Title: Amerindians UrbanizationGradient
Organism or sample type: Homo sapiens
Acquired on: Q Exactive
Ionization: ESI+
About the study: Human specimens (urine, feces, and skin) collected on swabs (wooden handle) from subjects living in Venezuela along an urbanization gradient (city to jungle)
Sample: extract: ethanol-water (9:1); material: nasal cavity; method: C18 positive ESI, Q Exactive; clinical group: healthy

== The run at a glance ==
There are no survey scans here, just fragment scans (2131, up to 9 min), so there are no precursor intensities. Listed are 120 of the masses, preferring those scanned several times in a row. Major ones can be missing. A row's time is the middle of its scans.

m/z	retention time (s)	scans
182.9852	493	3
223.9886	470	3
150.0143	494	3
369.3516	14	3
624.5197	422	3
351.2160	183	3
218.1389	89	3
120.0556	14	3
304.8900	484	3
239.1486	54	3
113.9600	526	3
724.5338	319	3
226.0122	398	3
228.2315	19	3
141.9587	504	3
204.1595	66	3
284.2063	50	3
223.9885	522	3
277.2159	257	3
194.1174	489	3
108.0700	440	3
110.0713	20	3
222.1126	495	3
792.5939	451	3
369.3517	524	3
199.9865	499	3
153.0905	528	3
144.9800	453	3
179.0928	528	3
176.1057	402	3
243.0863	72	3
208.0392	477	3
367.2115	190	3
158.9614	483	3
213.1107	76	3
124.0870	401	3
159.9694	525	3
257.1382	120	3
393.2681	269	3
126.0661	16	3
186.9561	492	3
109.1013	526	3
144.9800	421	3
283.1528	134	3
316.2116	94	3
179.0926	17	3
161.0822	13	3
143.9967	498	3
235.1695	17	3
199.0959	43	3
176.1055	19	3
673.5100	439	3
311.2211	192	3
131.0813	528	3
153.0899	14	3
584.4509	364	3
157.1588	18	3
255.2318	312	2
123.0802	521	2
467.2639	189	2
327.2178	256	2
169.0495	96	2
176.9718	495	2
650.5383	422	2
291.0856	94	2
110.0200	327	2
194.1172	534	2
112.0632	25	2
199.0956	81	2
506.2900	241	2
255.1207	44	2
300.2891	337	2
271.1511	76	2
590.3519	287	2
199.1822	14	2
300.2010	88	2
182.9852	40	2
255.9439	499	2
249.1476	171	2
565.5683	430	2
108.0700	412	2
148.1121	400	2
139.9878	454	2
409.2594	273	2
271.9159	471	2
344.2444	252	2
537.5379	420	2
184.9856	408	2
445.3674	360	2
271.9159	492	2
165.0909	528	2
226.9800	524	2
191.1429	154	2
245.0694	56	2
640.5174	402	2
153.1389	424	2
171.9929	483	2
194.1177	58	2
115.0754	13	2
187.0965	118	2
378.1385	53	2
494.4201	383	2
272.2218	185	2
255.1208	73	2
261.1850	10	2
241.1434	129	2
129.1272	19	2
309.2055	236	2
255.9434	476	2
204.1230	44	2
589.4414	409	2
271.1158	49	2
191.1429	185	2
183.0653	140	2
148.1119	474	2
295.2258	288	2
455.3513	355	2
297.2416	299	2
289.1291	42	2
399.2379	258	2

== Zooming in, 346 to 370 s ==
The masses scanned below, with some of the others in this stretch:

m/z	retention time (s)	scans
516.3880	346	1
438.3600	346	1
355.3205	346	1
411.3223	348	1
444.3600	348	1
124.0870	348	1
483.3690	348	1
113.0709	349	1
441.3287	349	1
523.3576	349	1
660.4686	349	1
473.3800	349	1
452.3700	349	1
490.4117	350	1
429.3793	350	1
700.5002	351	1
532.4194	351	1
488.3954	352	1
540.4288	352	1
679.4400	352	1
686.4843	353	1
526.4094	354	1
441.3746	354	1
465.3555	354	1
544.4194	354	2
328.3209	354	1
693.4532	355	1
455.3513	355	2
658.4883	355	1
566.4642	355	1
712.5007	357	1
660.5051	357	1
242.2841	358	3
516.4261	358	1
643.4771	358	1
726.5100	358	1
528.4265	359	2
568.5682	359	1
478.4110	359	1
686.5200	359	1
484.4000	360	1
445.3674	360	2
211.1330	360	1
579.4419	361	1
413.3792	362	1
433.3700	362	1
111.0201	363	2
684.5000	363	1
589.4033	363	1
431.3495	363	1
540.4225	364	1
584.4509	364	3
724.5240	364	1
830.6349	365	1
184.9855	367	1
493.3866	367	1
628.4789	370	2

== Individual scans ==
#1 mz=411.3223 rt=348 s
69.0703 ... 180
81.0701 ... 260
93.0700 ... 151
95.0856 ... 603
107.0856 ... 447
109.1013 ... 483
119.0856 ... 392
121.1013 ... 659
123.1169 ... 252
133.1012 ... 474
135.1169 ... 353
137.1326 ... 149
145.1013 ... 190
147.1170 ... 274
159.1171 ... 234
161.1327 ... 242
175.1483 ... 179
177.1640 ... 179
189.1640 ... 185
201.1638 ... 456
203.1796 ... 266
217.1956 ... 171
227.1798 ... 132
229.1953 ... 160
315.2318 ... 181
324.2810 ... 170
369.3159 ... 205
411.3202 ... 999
Formula candidates: C23H43N2O4+, score 0.77; C26H44NaO2+, score 0.21. Top candidate: [M+H]+ of C23H42N2O4. If C23H43N2O4+: assigned product ions: 315.2318 C21H31O2+, 217.1956 C16H25+, 203.1796 C15H23+, 201.1638 C15H21+, 189.1640 C14H21+, 177.1640 C13H21+, 175.1483 C13H19+, 161.1327 C12H17+, 159.1171 C12H15+, 147.1170 C11H15+, 145.1013 C11H13+, 137.1326 C10H17+, 135.1169 C10H15+, 123.1169 C9H15+, 119.0856 C9H11+, 109.1013 C8H13+, 107.0856 C8H11+, 95.0856 C7H11+, 93.0700 C7H9+, 81.0701 C6H9+, 69.0703 C5H9+.

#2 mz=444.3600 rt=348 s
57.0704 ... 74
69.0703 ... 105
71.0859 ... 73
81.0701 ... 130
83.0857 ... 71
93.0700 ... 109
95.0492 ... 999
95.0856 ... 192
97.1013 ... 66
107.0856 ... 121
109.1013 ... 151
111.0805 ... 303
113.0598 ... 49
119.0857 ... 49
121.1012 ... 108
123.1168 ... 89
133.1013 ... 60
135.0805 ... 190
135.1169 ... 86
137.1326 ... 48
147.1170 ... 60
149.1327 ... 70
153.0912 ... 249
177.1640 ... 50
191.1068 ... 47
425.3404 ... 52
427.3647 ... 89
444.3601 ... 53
Formula candidates: C25H51NO3P+, score 0.10. Small ions: 149.1327 C11H17+, 147.1170 C11H15+, 135.1169 C10H15+, 123.1168 C9H15+, 109.1013 C8H13+, 107.0856 C8H11+, 97.1013 C7H13+, 95.0856 C7H11+, 93.0700 C7H9+, 83.0857 C6H11+, 81.0701 C6H9+, 71.0859 C5H11+, 69.0703 C5H9+, 57.0704 C4H9+.

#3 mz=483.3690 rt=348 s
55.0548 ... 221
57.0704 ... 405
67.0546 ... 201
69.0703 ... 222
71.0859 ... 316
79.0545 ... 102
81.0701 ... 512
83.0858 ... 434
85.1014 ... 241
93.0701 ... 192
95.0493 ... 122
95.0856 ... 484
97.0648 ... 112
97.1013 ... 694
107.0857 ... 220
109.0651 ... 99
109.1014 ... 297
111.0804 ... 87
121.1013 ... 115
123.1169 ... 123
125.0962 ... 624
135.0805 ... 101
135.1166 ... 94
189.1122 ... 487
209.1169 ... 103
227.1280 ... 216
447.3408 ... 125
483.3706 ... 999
Best ion formula, uncertain: C28H51O6+. Possibly formed in the source.
Fragment ions: m/z 483.3706 C28H51O6+ precursor; m/z 227.1280 C12H19O4+; m/z 209.1169 C12H17O3+; m/z 189.1122 C9H17O4+; m/z 135.1166 C10H15+; m/z 135.0805 C9H11O+; m/z 123.1169 C9H15+; m/z 111.0804 C7H11O+; m/z 109.1014 C8H13+; m/z 109.0651 C7H9O+; m/z 107.0857 C8H11+; m/z 97.1013 C7H13+; m/z 97.0648 C6H9O+; m/z 95.0856 C7H11+; m/z 95.0493 C6H7O+; m/z 93.0701 C7H9+; m/z 85.1014 C6H13+; m/z 83.0858 C6H11+; m/z 81.0701 C6H9+; m/z 79.0545 C6H7+; m/z 71.0859 C5H11+; m/z 69.0703 C5H9+; m/z 67.0546 C5H7+; m/z 57.0704 C4H9+; m/z 55.0548 C4H7+

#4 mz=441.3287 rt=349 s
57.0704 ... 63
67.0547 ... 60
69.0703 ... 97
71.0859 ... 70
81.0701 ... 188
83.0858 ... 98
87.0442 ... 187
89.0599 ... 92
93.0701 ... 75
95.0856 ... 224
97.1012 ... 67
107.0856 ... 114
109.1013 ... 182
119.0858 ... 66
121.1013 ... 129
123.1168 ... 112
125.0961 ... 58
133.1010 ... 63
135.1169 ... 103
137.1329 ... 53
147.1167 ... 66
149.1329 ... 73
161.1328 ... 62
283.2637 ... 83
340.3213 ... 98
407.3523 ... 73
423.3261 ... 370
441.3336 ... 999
Small ions: 161.1328 C12H17+, 149.1329 C11H17+, 147.1167 C11H15+, 137.1329 C10H17+, 135.1169 C10H15+, 123.1168 C9H15+, 119.0858 C9H11+, 109.1013 C8H13+, 107.0856 C8H11+, 97.1012 C7H13+, 95.0856 C7H11+, 93.0701 C7H9+, 89.0599 C4H9O2+, 87.0442 C4H7O2+, 83.0858 C6H11+, 81.0701 C6H9+, 71.0859 C5H11+, 69.0703 C5H9+, 67.0547 C5H7+, 57.0704 C4H9+. Often a marker: 89.0599 (polyethylene glycol unit); isomers are possible.

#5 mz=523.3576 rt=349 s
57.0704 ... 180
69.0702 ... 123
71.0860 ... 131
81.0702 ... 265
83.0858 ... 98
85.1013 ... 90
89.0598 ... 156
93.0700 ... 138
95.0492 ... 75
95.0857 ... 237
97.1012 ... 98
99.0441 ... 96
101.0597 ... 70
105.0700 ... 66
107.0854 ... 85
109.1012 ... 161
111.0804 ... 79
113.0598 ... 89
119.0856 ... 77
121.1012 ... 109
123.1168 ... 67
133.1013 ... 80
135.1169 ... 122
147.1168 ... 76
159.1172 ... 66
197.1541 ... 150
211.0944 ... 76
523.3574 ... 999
Best ion formula, uncertain: C28H52NaO7+. This scan alone may not settle the call.
Fragment ions: m/z 523.3574 C28H52NaO7+ precursor; m/z 211.0944 C9H16NaO4+; m/z 197.1541 C12H21O2+; m/z 159.1172 C12H15+; m/z 147.1168 C11H15+; m/z 135.1169 C10H15+; m/z 123.1168 C9H15+; m/z 119.0856 C9H11+; m/z 113.0598 C6H9O2+; m/z 111.0804 C7H11O+; m/z 109.1012 C8H13+; m/z 107.0854 C8H11+; m/z 105.0700 C8H9+; m/z 101.0597 C5H9O2+; m/z 99.0441 C5H7O2+; m/z 97.1012 C7H13+; m/z 95.0857 C7H11+; m/z 95.0492 C6H7O+; m/z 93.0700 C7H9+; m/z 85.1013 C6H13+; m/z 83.0858 C6H11+; m/z 81.0702 C6H9+; m/z 71.0860 C5H11+; m/z 69.0702 C5H9+; m/z 57.0704 C4H9+

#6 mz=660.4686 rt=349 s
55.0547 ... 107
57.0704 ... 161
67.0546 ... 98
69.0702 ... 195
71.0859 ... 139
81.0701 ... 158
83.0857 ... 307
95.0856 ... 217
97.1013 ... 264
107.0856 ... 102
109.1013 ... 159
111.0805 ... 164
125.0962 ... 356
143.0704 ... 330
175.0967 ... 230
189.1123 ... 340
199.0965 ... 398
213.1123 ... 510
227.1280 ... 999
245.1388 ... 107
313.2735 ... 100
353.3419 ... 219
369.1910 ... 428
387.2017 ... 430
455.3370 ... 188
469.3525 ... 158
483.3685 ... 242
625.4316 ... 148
Best ion formula, uncertain: C35H66NO10+.
Fragment ions: m/z 625.4316 C35H61O9+; m/z 483.3685 C28H51O6+; m/z 469.3525 C27H49O6+; m/z 455.3370 C26H47O6+; m/z 387.2017 C19H31O8+; m/z 353.3419 C23H45O2+; m/z 313.2735 C19H37O3+; m/z 245.1388 C12H21O5+; m/z 227.1280 C12H19O4+; m/z 213.1123 C11H17O4+; m/z 199.0965 C10H15O4+; m/z 189.1123 C9H17O4+; m/z 175.0967 C8H15O4+; m/z 143.0704 C7H11O3+; m/z 111.0805 C7H11O+; m/z 109.1013 C8H13+; m/z 107.0856 C8H11+; m/z 97.1013 C7H13+; m/z 95.0856 C7H11+; m/z 83.0857 C6H11+; m/z 81.0701 C6H9+; m/z 71.0859 C5H11+; m/z 69.0702 C5H9+; m/z 67.0546 C5H7+; m/z 57.0704 C4H9+; m/z 55.0547 C4H7+

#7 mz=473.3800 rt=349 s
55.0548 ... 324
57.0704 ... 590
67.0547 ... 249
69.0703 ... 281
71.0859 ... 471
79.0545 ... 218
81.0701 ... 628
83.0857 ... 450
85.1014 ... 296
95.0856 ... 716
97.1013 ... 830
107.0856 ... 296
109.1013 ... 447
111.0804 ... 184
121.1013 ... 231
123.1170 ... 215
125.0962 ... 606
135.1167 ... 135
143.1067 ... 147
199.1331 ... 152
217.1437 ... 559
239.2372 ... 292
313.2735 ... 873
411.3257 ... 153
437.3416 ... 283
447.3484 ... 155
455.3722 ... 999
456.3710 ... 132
Small ions: 135.1167 C10H15+, 123.1170 C9H15+, 109.1013 C8H13+, 107.0856 C8H11+, 97.1013 C7H13+, 95.0856 C7H11+, 85.1014 C6H13+, 83.0857 C6H11+, 81.0701 C6H9+, 79.0545 C6H7+, 71.0859 C5H11+, 69.0703 C5H9+, 67.0547 C5H7+, 57.0704 C4H9+, 55.0548 C4H7+.

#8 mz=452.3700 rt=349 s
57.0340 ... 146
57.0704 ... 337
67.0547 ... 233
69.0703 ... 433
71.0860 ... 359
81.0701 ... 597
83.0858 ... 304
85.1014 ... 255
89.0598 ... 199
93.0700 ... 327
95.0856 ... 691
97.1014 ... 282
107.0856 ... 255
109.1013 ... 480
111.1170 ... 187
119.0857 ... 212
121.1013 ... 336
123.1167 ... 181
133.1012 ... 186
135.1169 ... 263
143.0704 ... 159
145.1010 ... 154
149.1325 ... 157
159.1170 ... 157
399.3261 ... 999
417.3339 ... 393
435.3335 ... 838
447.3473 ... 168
Losses from the precursor: H2O + NH3 to 417.3339. Small ions: 159.1170 C12H15+, 149.1325 C11H17+, 145.1010 C11H13+, 135.1169 C10H15+, 123.1167 C9H15+, 119.0857 C9H11+, 111.1170 C8H15+, 109.1013 C8H13+, 107.0856 C8H11+, 97.1014 C7H13+, 95.0856 C7H11+, 93.0700 C7H9+, 89.0598 C4H9O2+, 85.1014 C6H13+, 83.0858 C6H11+, 81.0701 C6H9+, 71.0860 C5H11+, 69.0703 C5H9+, 67.0547 C5H7+, 57.0704 C4H9+, 57.0340 C3H5O+. Often a marker: 89.0598 (polyethylene glycol unit); isomers are possible.

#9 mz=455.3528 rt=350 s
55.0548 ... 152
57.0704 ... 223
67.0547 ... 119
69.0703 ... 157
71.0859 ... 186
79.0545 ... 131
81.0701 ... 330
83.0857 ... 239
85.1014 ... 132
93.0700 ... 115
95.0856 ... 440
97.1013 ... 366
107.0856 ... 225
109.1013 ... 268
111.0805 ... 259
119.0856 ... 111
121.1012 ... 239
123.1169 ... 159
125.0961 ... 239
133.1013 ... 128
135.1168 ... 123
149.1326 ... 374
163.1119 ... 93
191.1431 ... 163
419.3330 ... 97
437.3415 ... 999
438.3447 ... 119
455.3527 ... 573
C30H47O3+; most likely C30H46O3 as [M+H]+. No structure assigned.
Fragment ions: m/z 455.3527 C30H47O3+ precursor; m/z 437.3415 C30H45O2+; m/z 419.3330 C30H43O+; m/z 191.1431 C13H19O+; m/z 163.1119 C11H15O+; m/z 149.1326 C11H17+; m/z 135.1168 C10H15+; m/z 123.1169 C9H15+; m/z 119.0856 C9H11+; m/z 111.0805 C7H11O+; m/z 109.1013 C8H13+; m/z 107.0856 C8H11+; m/z 97.1013 C7H13+; m/z 95.0856 C7H11+; m/z 93.0700 C7H9+; m/z 85.1014 C6H13+; m/z 83.0857 C6H11+; m/z 81.0701 C6H9+; m/z 79.0545 C6H7+; m/z 71.0859 C5H11+; m/z 69.0703 C5H9+; m/z 67.0547 C5H7+; m/z 57.0704 C4H9+; m/z 55.0548 C4H7+

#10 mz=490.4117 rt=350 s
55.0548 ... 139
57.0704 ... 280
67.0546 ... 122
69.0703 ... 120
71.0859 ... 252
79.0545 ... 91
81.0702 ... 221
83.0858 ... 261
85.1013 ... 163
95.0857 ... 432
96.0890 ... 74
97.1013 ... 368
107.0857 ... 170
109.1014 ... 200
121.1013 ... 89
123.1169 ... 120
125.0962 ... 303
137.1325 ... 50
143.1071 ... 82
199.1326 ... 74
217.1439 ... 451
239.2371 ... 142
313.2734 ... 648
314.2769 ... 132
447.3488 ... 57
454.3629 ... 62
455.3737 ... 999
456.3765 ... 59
Best ion formula, uncertain: C27H56NO6+.
Fragment ions: m/z 455.3737 C27H51O5+; m/z 313.2734 C19H37O3+; m/z 239.2371 C16H31O+; m/z 217.1439 C11H21O4+; m/z 199.1326 C11H19O3+; m/z 143.1071 C8H15O2+; m/z 137.1325 C10H17+; m/z 123.1169 C9H15+; m/z 109.1014 C8H13+; m/z 107.0857 C8H11+; m/z 97.1013 C7H13+; m/z 95.0857 C7H11+; m/z 85.1013 C6H13+; m/z 83.0858 C6H11+; m/z 81.0702 C6H9+; m/z 79.0545 C6H7+; m/z 71.0859 C5H11+; m/z 69.0703 C5H9+; m/z 67.0546 C5H7+; m/z 57.0704 C4H9+; m/z 55.0548 C4H7+

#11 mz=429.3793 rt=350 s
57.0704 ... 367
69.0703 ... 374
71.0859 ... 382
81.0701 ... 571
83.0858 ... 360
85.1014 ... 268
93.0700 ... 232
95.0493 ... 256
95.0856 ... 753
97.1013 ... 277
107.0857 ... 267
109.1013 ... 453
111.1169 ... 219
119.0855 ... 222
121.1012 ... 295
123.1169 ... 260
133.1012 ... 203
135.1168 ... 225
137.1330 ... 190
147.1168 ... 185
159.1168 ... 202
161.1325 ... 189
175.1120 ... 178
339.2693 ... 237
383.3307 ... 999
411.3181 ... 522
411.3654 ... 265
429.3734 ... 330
Small ions: 161.1325 C12H17+, 159.1168 C12H15+, 147.1168 C11H15+, 137.1330 C10H17+, 135.1168 C10H15+, 123.1169 C9H15+, 119.0855 C9H11+, 111.1169 C8H15+, 109.1013 C8H13+, 107.0857 C8H11+, 97.1013 C7H13+, 95.0856 C7H11+, 93.0700 C7H9+, 85.1014 C6H13+, 83.0858 C6H11+, 81.0701 C6H9+, 71.0859 C5H11+, 69.0703 C5H9+, 57.0704 C4H9+.

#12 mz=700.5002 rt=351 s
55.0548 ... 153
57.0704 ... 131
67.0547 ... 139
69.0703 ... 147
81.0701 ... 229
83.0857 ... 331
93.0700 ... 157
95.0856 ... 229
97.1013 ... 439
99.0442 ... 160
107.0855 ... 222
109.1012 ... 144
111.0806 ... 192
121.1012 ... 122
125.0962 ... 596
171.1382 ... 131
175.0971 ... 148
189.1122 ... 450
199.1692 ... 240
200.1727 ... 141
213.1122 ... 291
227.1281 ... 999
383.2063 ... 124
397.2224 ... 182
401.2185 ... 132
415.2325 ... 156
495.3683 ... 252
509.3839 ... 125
Best ion formula, uncertain: C38H70NO10+.
Fragment ions: m/z 509.3839 C30H53O6+; m/z 495.3683 C29H51O6+; m/z 415.2325 C21H35O8+; m/z 401.2185 C20H33O8+; m/z 397.2224 C21H33O7+; m/z 383.2063 C20H31O7+; m/z 227.1281 C12H19O4+; m/z 213.1122 C11H17O4+; m/z 199.1692 C12H23O2+; m/z 189.1122 C9H17O4+; m/z 175.0971 C8H15O4+; m/z 171.1382 C10H19O2+; m/z 111.0806 C7H11O+; m/z 109.1012 C8H13+; m/z 107.0855 C8H11+; m/z 99.0442 C5H7O2+; m/z 97.1013 C7H13+; m/z 95.0856 C7H11+; m/z 93.0700 C7H9+; m/z 83.0857 C6H11+; m/z 81.0701 C6H9+; m/z 69.0703 C5H9+; m/z 67.0547 C5H7+; m/z 57.0704 C4H9+; m/z 55.0548 C4H7+

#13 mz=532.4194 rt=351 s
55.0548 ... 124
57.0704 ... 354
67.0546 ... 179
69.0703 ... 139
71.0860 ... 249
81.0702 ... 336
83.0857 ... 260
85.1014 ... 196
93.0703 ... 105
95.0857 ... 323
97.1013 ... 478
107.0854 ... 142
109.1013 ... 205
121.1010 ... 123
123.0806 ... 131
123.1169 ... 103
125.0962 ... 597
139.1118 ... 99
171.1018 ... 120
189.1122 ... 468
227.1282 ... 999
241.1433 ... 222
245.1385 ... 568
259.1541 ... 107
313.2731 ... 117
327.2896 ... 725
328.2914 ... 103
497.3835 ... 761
Best ion formula, uncertain: C29H58NO7+.
Fragment ions: m/z 497.3835 C29H53O6+; m/z 327.2896 C20H39O3+; m/z 313.2731 C19H37O3+; m/z 259.1541 C13H23O5+; m/z 245.1385 C12H21O5+; m/z 241.1433 C13H21O4+; m/z 227.1282 C12H19O4+; m/z 189.1122 C9H17O4+; m/z 171.1018 C9H15O3+; m/z 139.1118 C9H15O+; m/z 123.1169 C9H15+; m/z 109.1013 C8H13+; m/z 107.0854 C8H11+; m/z 97.1013 C7H13+; m/z 95.0857 C7H11+; m/z 93.0703 C7H9+; m/z 85.1014 C6H13+; m/z 83.0857 C6H11+; m/z 81.0702 C6H9+; m/z 71.0860 C5H11+; m/z 69.0703 C5H9+; m/z 67.0546 C5H7+; m/z 57.0704 C4H9+; m/z 55.0548 C4H7+

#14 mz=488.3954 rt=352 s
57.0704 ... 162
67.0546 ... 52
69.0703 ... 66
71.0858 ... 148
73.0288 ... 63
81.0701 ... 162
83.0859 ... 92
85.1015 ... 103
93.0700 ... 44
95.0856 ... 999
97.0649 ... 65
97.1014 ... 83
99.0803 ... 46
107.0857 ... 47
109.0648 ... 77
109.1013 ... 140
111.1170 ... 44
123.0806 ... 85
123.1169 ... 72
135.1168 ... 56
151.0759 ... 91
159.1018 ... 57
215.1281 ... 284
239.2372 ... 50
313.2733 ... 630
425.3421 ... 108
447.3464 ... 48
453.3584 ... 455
Best ion formula, uncertain: C27H54NO6+.
Fragment ions: m/z 453.3584 C27H49O5+; m/z 313.2733 C19H37O3+; m/z 239.2372 C16H31O+; m/z 215.1281 C11H19O4+; m/z 159.1018 C8H15O3+; m/z 151.0759 C9H11O2+; m/z 135.1168 C10H15+; m/z 123.1169 C9H15+; m/z 111.1170 C8H15+; m/z 109.1013 C8H13+; m/z 109.0648 C7H9O+; m/z 107.0857 C8H11+; m/z 99.0803 C6H11O+; m/z 97.1014 C7H13+; m/z 97.0649 C6H9O+; m/z 95.0856 C7H11+; m/z 93.0700 C7H9+; m/z 85.1015 C6H13+; m/z 83.0859 C6H11+; m/z 81.0701 C6H9+; m/z 73.0288 C3H5O2+; m/z 71.0858 C5H11+; m/z 69.0703 C5H9+; m/z 67.0546 C5H7+; m/z 57.0704 C4H9+

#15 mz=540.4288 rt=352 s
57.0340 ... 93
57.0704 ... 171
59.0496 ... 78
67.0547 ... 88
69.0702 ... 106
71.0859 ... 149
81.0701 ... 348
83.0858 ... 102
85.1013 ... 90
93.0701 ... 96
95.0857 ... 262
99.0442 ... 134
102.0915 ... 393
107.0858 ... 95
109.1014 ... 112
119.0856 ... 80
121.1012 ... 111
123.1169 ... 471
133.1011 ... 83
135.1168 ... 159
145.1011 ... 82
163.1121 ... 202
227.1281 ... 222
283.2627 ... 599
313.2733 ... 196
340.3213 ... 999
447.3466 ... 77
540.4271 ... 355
C31H58NO6+; most likely C31H57NO6 as [M+H]+. No structure assigned. This scan alone may not settle the call.
Fragment ions: m/z 540.4271 C31H58NO6+ precursor; m/z 447.3466 C28H47O4+; m/z 340.3213 C21H42NO2+; m/z 313.2733 C19H37O3+; m/z 283.2627 C18H35O2+; m/z 227.1281 C12H19O4+; m/z 163.1121 C11H15O+; m/z 145.1011 C11H13+; m/z 135.1168 C10H15+; m/z 123.1169 C9H15+; m/z 119.0856 C9H11+; m/z 109.1014 C8H13+; m/z 107.0858 C8H11+; m/z 102.0915 C5H12NO+; m/z 99.0442 C5H7O2+; m/z 95.0857 C7H11+; m/z 93.0701 C7H9+; m/z 85.1013 C6H13+; m/z 83.0858 C6H11+; m/z 81.0701 C6H9+; m/z 71.0859 C5H11+; m/z 69.0702 C5H9+; m/z 67.0547 C5H7+; m/z 59.0496 C3H7O+; m/z 57.0704 C4H9+; m/z 57.0340 C3H5O+
Structure candidates for C31H57NO6 [M+H]+, most likely first: 0.16 CCCCCCCCCCCCCCCC(=O)OCCN1C(C)(C)CC(OC(=O)CCC(=O)O)CC1(C)C (in silico); 0.84 other

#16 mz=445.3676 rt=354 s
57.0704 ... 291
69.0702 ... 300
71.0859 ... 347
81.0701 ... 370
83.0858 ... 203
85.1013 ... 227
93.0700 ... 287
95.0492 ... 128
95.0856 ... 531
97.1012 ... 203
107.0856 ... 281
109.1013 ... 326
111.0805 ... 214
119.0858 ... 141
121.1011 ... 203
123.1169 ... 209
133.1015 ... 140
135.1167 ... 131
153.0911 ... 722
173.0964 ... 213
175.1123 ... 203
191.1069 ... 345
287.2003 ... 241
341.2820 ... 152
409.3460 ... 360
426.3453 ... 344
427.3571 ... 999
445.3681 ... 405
C29H49O3+; most likely C29H48O3 as [M+H]+. No structure assigned. Likely class: Steroids and steroid derivatives.
Fragment ions: m/z 445.3681 C29H49O3+ precursor; m/z 427.3571 C29H47O2+; m/z 409.3460 C29H45O+; m/z 287.2003 C19H27O2+; m/z 191.1069 C12H15O2+; m/z 175.1123 C12H15O+; m/z 173.0964 C12H13O+; m/z 153.0911 C9H13O2+; m/z 135.1167 C10H15+; m/z 123.1169 C9H15+; m/z 119.0858 C9H11+; m/z 111.0805 C7H11O+; m/z 109.1013 C8H13+; m/z 107.0856 C8H11+; m/z 97.1012 C7H13+; m/z 95.0856 C7H11+; m/z 95.0492 C6H7O+; m/z 93.0700 C7H9+; m/z 85.1013 C6H13+; m/z 83.0858 C6H11+; m/z 81.0701 C6H9+; m/z 71.0859 C5H11+; m/z 69.0702 C5H9+; m/z 57.0704 C4H9+
Structure candidates for C29H48O3 [M+H]+, most likely first: 0.13 CCC(CCC(C)C1CCC2C3CC(O)(O)C4=CC(=O)CCC4(C)C3CCC12C)C(C)C (in silico); 0.03 CCC(CCC(C)C1CCC2C3CC(=O)C4(O)CC(=O)CCC4(C)C3CCC12C)C(C)C (in silico); 0.84 other

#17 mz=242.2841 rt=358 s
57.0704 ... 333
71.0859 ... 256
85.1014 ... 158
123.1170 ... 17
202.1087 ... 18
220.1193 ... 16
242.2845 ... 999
The ion is C16H36N+.
Fragment ions: m/z 242.2845 C16H36N+ precursor; m/z 85.1014 C6H13+; m/z 71.0859 C5H11+; m/z 57.0704 C4H9+

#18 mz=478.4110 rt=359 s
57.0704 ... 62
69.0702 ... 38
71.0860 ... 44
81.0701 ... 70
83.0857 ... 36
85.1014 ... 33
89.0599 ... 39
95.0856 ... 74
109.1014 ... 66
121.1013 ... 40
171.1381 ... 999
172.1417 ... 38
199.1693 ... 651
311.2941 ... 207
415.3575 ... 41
C26H56NO6+; most likely C26H52O6 as [M+NH4]+. No structure assigned.
Fragment ions: m/z 199.1693 C12H23O2+; m/z 171.1381 C10H19O2+; m/z 109.1014 C8H13+; m/z 95.0856 C7H11+; m/z 81.0701 C6H9+; m/z 71.0860 C5H11+; m/z 57.0704 C4H9+
Structure candidates for C26H52O6 [M+NH4]+, most likely first: 0.08 2-[2-[2-(2-octoxyethoxy)ethoxy]ethoxy]ethyl decanoate, CCCCCCCCCC(=O)OCCOCCOCCOCCOCCCCCCCC; 0.06 2-[2-[2-(2-hydroxyethoxy)ethoxy]ethoxy]ethyl octadecanoate, CCCCCCCCCCCCCCCCCC(=O)OCCOCCOCCOCCO; 0.04 2-[2-[2-(2-decoxyethoxy)ethoxy]ethoxy]ethyl octanoate, CCCCCCCCCCOCCOCCOCCOCCOC(=O)CCCCCCC; 0.82 other

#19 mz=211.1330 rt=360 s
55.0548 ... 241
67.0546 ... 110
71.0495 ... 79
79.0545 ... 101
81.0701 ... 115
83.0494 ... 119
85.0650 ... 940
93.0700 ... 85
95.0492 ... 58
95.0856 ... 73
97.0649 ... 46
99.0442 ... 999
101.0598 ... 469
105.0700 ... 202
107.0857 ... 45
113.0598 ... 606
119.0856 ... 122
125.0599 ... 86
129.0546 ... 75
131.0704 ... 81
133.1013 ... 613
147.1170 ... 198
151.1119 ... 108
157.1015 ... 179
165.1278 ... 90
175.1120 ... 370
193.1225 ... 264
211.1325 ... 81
The ion is C12H19O3+.
Fragment ions: m/z 211.1325 C12H19O3+ precursor; m/z 193.1225 C12H17O2+; m/z 175.1120 C12H15O+; m/z 165.1278 C11H17O+; m/z 157.1015 C12H13+; m/z 151.1119 C10H15O+; m/z 147.1170 C11H15+; m/z 131.0704 C6H11O3+; m/z 129.0546 C6H9O3+; m/z 125.0599 C7H9O2+; m/z 119.0856 C9H11+; m/z 113.0598 C6H9O2+; m/z 107.0857 C8H11+; m/z 105.0700 C8H9+; m/z 101.0598 C5H9O2+; m/z 99.0442 C5H7O2+; m/z 97.0649 C6H9O+; m/z 95.0856 C7H11+; m/z 95.0492 C6H7O+; m/z 93.0700 C7H9+; m/z 85.0650 C5H9O+; m/z 83.0494 C5H7O+; m/z 81.0701 C6H9+; m/z 79.0545 C6H7+; m/z 71.0495 C4H7O+; m/z 67.0546 C5H7+; m/z 55.0548 C4H7+

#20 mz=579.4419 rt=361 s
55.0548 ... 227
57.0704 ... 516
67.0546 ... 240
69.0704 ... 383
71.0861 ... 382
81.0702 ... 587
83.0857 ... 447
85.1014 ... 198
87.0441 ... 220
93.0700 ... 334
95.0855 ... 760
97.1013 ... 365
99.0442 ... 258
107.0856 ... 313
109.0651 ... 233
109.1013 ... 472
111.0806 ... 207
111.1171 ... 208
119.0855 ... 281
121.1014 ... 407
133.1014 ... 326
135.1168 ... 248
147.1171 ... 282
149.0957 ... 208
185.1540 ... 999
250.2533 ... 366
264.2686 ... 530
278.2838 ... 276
The ion is C38H59O4+. This scan alone may not settle the call.
Fragment ions: m/z 185.1540 C11H21O2+; m/z 149.0957 C10H13O+; m/z 147.1171 C11H15+; m/z 135.1168 C10H15+; m/z 119.0855 C9H11+; m/z 111.1171 C8H15+; m/z 111.0806 C7H11O+; m/z 109.1013 C8H13+; m/z 109.0651 C7H9O+; m/z 107.0856 C8H11+; m/z 99.0442 C5H7O2+; m/z 97.1013 C7H13+; m/z 95.0855 C7H11+; m/z 93.0700 C7H9+; m/z 87.0441 C4H7O2+; m/z 85.1014 C6H13+; m/z 83.0857 C6H11+; m/z 81.0702 C6H9+; m/z 71.0861 C5H11+; m/z 69.0704 C5H9+; m/z 67.0546 C5H7+; m/z 57.0704 C4H9+; m/z 55.0548 C4H7+

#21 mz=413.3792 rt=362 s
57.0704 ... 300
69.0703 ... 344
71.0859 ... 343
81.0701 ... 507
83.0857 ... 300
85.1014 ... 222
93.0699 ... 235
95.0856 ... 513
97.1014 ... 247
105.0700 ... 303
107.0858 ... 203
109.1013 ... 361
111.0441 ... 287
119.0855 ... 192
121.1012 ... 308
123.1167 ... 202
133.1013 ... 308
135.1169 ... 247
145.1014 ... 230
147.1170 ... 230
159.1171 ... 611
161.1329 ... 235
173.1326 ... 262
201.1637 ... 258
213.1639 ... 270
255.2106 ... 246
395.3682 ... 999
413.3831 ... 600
Level 3: related to the [M+H-H2O]+ ion of 7alpha-Hydroxycholesterol, CC(C)CCCC(C)C1CCC2C3C(O)C=C4CC(O)CCC4(C)C3CCC12C, with +C2H4 (+28.0313 Da). Ion formula C29H49O+.
Fragment ions: m/z 413.3831 C29H49O+ precursor; m/z 395.3682 C29H47+; m/z 255.2106 C19H27+; m/z 213.1639 C16H21+; m/z 201.1637 C15H21+; m/z 173.1326 C13H17+; m/z 161.1329 C12H17+; m/z 159.1171 C12H15+; m/z 147.1170 C11H15+; m/z 145.1014 C11H13+; m/z 135.1169 C10H15+; m/z 123.1167 C9H15+; m/z 119.0855 C9H11+; m/z 109.1013 C8H13+; m/z 107.0858 C8H11+; m/z 105.0700 C8H9+; m/z 97.1014 C7H13+; m/z 95.0856 C7H11+; m/z 93.0699 C7H9+; m/z 85.1014 C6H13+; m/z 83.0857 C6H11+; m/z 81.0701 C6H9+; m/z 71.0859 C5H11+; m/z 69.0703 C5H9+; m/z 57.0704 C4H9+

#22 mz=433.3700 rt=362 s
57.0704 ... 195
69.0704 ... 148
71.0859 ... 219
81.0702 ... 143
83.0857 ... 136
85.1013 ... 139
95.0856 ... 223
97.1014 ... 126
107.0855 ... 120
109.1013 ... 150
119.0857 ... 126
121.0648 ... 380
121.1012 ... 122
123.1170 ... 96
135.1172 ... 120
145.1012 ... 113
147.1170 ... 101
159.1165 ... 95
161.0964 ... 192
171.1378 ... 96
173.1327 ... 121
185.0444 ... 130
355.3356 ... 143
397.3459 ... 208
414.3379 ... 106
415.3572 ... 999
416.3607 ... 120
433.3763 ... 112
Best ion formula, uncertain: C28H49O3+. This ion alone may not settle the call.
Fragment ions: m/z 415.3572 C28H47O2+; m/z 397.3459 C28H45O+; m/z 355.3356 C26H43+; m/z 173.1327 C13H17+; m/z 171.1378 C10H19O2+; m/z 161.0964 C11H13O+; m/z 159.1165 C12H15+; m/z 147.1170 C11H15+; m/z 145.1012 C11H13+; m/z 135.1172 C10H15+; m/z 123.1170 C9H15+; m/z 121.0648 C8H9O+; m/z 119.0857 C9H11+; m/z 109.1013 C8H13+; m/z 107.0855 C8H11+; m/z 97.1014 C7H13+; m/z 95.0856 C7H11+; m/z 85.1013 C6H13+; m/z 83.0857 C6H11+; m/z 81.0702 C6H9+; m/z 71.0859 C5H11+; m/z 69.0704 C5H9+; m/z 57.0704 C4H9+

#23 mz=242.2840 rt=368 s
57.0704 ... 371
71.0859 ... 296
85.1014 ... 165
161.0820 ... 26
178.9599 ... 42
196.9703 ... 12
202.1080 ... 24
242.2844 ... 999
The ion is C16H36N+.
Fragment ions: m/z 242.2844 C16H36N+ precursor; m/z 85.1014 C6H13+; m/z 71.0859 C5H11+; m/z 57.0704 C4H9+

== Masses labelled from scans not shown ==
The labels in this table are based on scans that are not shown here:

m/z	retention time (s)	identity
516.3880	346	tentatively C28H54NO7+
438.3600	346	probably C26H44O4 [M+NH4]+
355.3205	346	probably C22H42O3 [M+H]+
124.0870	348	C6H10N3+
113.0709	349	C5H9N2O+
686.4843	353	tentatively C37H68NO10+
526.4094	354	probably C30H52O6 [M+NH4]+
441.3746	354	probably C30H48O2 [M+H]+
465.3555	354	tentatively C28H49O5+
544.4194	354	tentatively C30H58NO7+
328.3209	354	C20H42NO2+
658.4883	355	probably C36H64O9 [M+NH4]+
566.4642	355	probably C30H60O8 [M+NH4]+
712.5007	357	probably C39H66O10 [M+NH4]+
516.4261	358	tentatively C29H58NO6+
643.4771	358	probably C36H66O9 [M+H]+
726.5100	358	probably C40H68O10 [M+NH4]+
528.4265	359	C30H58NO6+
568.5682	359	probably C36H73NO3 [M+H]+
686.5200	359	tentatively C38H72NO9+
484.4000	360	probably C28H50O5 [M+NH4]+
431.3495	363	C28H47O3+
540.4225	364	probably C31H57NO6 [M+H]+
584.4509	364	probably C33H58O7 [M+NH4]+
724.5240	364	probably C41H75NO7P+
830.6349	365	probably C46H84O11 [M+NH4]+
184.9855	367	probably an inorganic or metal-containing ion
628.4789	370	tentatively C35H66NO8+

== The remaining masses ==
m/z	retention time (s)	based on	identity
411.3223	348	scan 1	unlabelled
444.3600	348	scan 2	unlabelled
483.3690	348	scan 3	tentatively C28H51O6+
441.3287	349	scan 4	unlabelled
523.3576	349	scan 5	tentatively C28H52NaO7+
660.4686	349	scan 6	tentatively C35H66NO10+
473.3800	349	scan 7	unlabelled
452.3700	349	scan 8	unlabelled
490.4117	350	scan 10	tentatively C27H56NO6+
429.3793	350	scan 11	unlabelled
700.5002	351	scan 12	tentatively C38H70NO10+
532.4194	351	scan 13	tentatively C29H58NO7+
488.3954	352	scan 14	tentatively C27H54NO6+
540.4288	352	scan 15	probably C31H57NO6 [M+H]+
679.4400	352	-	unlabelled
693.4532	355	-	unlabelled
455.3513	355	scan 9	probably C30H46O3 [M+H]+
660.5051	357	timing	probably [M+NH4]+ of the molecule that gives 643.4771 (C36H66O9)
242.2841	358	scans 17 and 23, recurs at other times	C16H36N+ (perhaps background, or a peak's tail)
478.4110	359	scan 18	probably C26H52O6 [M+NH4]+
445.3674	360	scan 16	probably C29H48O3 [M+H]+
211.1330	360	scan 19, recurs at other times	C12H19O3+ (perhaps background, or a peak's tail)
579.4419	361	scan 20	probably C38H59O4+
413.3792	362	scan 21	C29H49O+
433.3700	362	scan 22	tentatively C28H49O3+
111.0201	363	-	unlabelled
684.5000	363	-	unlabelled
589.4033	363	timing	probably [M+Na]+ of the molecule that gives 584.4509 (C33H58O7)
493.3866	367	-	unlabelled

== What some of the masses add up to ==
- At 358 s, 2 masses probably come from one molecule, C36H66O9: 643.4771 [M+H]+ and 660.5051 [M+NH4]+.
- At 364 s, 2 masses probably come from one molecule, C33H58O7: 584.4509 [M+NH4]+ and 589.4033 [M+Na]+.